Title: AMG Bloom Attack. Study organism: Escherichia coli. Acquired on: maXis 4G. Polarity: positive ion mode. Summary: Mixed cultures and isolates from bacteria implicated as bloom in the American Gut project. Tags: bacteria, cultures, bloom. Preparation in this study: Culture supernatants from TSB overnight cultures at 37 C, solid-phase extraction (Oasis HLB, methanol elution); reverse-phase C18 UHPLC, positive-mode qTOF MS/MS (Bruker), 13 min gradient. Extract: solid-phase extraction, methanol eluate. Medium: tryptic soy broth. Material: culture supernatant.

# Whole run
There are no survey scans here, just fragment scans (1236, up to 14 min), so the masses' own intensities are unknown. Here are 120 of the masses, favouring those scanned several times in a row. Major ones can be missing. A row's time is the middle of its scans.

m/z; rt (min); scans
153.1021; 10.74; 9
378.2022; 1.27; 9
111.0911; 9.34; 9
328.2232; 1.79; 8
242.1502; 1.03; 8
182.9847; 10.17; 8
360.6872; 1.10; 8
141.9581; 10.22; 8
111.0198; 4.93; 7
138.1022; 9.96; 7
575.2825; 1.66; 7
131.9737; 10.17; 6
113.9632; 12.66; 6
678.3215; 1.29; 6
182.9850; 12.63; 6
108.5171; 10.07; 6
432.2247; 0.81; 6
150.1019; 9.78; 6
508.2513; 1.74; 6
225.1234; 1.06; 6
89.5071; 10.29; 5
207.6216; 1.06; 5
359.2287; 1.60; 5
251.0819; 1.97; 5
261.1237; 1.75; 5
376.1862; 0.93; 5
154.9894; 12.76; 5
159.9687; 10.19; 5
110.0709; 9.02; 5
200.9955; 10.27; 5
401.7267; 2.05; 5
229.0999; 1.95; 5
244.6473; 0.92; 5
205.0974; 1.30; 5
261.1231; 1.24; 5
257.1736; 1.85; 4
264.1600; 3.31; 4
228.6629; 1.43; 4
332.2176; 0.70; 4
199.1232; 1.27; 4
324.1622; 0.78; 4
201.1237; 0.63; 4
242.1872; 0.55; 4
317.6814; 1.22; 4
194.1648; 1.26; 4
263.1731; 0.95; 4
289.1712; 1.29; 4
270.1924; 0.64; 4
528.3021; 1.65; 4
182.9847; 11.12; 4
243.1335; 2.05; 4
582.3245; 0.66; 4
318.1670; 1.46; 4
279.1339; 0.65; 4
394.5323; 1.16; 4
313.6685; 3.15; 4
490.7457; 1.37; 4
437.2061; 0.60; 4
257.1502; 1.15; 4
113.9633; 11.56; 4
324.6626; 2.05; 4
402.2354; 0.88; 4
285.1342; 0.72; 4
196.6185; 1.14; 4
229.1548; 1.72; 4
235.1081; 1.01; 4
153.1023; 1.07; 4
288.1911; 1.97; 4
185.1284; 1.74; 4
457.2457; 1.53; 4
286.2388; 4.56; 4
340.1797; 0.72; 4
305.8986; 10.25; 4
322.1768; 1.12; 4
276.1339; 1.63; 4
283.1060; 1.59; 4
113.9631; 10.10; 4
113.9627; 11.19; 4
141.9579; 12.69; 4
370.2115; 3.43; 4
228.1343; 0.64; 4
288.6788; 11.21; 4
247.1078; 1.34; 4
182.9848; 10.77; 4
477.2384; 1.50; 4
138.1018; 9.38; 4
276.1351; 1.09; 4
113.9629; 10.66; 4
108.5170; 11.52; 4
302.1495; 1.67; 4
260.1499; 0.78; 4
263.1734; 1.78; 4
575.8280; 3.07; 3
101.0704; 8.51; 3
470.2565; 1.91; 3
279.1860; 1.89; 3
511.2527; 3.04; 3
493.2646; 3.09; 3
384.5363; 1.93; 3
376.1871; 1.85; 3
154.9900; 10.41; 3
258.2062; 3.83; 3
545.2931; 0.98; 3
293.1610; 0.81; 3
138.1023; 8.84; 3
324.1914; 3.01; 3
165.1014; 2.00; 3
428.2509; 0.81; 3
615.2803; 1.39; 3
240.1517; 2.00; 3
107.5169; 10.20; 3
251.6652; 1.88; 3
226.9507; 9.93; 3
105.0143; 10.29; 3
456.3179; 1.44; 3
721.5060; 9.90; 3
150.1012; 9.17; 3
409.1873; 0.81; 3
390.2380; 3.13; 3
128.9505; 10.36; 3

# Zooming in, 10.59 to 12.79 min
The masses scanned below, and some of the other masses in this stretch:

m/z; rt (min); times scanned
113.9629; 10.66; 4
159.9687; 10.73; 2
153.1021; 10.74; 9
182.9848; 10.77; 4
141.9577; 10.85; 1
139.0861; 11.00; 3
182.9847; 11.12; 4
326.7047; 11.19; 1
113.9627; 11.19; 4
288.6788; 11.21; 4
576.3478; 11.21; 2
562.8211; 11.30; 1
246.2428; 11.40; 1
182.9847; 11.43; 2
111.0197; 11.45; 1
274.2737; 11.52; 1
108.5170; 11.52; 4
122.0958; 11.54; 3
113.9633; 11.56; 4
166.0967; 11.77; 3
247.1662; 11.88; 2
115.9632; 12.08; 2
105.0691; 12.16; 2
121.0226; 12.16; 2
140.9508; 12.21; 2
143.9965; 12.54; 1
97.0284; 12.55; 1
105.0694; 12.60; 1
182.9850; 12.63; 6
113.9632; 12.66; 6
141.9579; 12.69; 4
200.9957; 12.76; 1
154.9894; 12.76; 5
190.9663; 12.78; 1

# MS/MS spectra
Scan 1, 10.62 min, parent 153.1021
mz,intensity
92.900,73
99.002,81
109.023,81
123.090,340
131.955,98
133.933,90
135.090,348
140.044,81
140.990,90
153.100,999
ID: Tentative composition C8H13N2O+.

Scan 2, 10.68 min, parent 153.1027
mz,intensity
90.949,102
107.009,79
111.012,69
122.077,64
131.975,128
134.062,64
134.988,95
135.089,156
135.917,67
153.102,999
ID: Tentative composition C8H13N2O+. This scan alone may not settle the call.

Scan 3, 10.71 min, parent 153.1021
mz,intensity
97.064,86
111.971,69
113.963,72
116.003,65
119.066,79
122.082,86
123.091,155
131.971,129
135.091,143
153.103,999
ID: Tentative composition C8H13N2O+.

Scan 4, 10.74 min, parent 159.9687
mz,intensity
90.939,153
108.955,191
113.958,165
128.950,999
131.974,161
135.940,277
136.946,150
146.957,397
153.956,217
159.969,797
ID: Likely inorganic or metal-containing ion. This scan alone may not settle the call.

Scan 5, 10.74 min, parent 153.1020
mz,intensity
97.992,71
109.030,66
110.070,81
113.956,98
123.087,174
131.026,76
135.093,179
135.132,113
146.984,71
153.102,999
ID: Tentative composition C8H13N2O+.

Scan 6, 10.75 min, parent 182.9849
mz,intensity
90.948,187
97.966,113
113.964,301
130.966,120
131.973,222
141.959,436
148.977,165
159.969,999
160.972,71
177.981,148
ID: Likely inorganic or metal-containing ion. This scan alone may not settle the call.

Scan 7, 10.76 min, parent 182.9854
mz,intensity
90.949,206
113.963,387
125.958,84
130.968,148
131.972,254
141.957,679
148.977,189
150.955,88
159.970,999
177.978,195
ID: Likely inorganic or metal-containing ion.

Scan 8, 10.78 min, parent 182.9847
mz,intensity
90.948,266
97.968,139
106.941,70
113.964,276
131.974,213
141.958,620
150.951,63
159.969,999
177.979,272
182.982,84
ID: Likely inorganic or metal-containing ion.

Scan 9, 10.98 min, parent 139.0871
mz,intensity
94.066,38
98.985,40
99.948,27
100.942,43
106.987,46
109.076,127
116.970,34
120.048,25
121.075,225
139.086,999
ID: C7H11N2O+; most likely C7H10N2O as [M+H]+. No structure assigned.
Structure candidates for C7H10N2O [M+H]+, most likely first:
  3-(2-methyl-1H-imidazol-5-yl)prop-2-en-1-ol, Cc1ncc(C=CCO)[nH]1 0.28
  (3,4-diaminophenyl)methanol, Nc1ccc(CO)cc1N 0.13
  (3,5-dimethylpyridazin-4-yl)methanol, Cc1cnnc(C)c1CO 0.07
  (2-amino-5-methyl-3-pyridinyl)methanol, Cc1cnc(N)c(CO)c1 0.04
  none of these 0.48
Peaks:
  139.086 C7H11N2O+ (precursor)
  121.075 C7H9N2+ loss of H2O
  109.076 C6H9N2+ loss of CH2O
  94.066 C6H8N+ loss of CH3NO

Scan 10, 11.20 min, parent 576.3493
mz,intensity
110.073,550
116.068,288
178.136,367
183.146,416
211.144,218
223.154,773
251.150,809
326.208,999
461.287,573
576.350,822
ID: C28H46N7O6+; most likely C28H45N7O6 as [M+H]+. No structure assigned. Class: Polypeptides.
Structure candidates for C28H45N7O6 [M+H]+, most likely first:
  CC(C)CC(NC(=O)C1CCCN1C(=O)C(CC(C)C)NC(=O)C(N)Cc1cnc[nH]1)C(=O)N1CCCC1C(=O)O 0.13
  CCC(C)C(NC(=O)C1CCCN1C(=O)C(NC(=O)C(N)Cc1cnc[nH]1)C(C)CC)C(=O)N1CCCC1C(=O)O (in silico) 0.04
  CCC(C)C(NC(=O)C(N)Cc1cnc[nH]1)C(=O)N1CCCC1C(=O)NC(CC(C)C)C(=O)N1CCCC1C(=O)O (in silico) 0.03
  none of these 0.80
Peaks:
  576.350 C28H46N7O6+ (precursor)
  211.144 C11H19N2O2+

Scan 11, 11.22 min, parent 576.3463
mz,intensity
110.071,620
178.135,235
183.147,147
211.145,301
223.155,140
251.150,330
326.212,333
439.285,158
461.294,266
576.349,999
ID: Tentative composition C28H46N7O6+. This scan alone may not settle the call.
Structure candidates for C28H45N7O6 [M+H]+, most likely first:
  CC(C)CC(NC(=O)C1CCCN1C(=O)C(CC(C)C)NC(=O)C(N)Cc1cnc[nH]1)C(=O)N1CCCC1C(=O)O 0.16
  CCC(C)C(NC(=O)C1CCCN1C(=O)C(NC(=O)C(N)Cc1cnc[nH]1)C(C)CC)C(=O)N1CCCC1C(=O)O (in silico) 0.06
  CC(C)CC(N)C(=O)NC(Cc1cnc[nH]1)C(=O)N1CCCC1C(=O)NC(CC(C)C)C(=O)N1CCCC1C(=O)O (in silico) 0.04
  none of these 0.74
Peaks:
  576.349 C28H46N7O6+ (precursor)
  439.285 C24H35N6O2+ loss of C4H11NO4
  211.145 C11H19N2O2+
  110.071 C5H8N3+

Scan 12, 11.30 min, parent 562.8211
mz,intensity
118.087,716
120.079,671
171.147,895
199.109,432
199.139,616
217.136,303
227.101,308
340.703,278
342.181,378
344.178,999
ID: By mass alone: 118.087 C5H12NO2+.

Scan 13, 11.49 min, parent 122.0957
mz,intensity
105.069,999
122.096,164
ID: Composition C8H12N+; not identified further. Class: Benzene and substituted derivatives.
Peaks:
  122.096 C8H12N+ (precursor)
  105.069 C8H9+ loss of NH3

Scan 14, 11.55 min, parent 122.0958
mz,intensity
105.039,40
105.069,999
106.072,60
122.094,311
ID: Composition C8H12N+; not identified further. Class: Benzene and substituted derivatives.
Peaks:
  105.069 C8H9+ loss of NH3

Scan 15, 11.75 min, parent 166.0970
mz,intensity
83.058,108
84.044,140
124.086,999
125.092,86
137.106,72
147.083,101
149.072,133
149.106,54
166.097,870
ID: C8H12N3O+; most likely C8H11N3O as [M+H]+. No structure assigned. Class: Organonitrogen compounds.
Structure candidates for C8H11N3O [M+H]+, most likely first:
  N-(4,6-dimethylpyrimidin-2-yl)acetamide, CC(=O)Nc1nc(C)cc(C)n1 0.05
  N-(2,5-dimethylpyrimidin-4-yl)acetamide, CC(=O)Nc1nc(C)ncc1C (in silico) 0.05
  none of these 0.90
Peaks:
  166.097 C8H12N3O+ (precursor)
  149.072 C8H9N2O+ loss of NH3
  124.086 C6H10N3+ loss of C2H2O
  84.044 C4H6NO+ loss of C4H6N2

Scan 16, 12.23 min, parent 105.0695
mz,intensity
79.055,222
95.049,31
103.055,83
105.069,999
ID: Composition C8H9+; not identified further.
Peaks:
  105.069 C8H9+ (precursor)
  79.055 C6H7+ loss of C2H2

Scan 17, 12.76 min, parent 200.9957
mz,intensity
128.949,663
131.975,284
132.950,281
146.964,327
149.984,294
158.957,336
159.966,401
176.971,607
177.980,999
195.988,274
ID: Likely inorganic or metal-containing ion.

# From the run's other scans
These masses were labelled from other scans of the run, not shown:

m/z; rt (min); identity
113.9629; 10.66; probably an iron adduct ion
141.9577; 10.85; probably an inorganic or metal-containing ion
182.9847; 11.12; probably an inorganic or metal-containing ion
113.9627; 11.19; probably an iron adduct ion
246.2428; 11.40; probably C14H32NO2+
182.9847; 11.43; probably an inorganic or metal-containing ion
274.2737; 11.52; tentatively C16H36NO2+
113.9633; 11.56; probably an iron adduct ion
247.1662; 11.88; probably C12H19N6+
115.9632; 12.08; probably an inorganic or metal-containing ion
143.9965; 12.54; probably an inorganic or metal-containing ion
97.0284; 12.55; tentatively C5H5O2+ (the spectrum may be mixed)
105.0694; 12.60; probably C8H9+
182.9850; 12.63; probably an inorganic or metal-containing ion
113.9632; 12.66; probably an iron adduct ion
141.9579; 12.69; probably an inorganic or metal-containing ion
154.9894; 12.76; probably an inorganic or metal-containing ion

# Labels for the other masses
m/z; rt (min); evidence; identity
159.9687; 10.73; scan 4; probably an inorganic or metal-containing ion
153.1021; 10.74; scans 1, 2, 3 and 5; tentatively C8H13N2O+
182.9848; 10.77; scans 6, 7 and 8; probably an inorganic or metal-containing ion
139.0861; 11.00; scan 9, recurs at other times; probably C7H10N2O [M+H]+ (perhaps background, or a peak's tail)
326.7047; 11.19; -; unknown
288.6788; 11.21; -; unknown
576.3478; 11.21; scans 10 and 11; probably C28H45N7O6 [M+H]+
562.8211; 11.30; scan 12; unknown
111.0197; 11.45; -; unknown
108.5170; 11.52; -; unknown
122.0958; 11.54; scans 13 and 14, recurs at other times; C8H12N+ (perhaps background, or a peak's tail)
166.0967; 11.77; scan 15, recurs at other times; probably C8H11N3O [M+H]+ (perhaps background, or a peak's tail)
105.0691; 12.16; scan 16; C8H9+
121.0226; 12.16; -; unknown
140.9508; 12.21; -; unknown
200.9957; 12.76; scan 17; probably an inorganic or metal-containing ion
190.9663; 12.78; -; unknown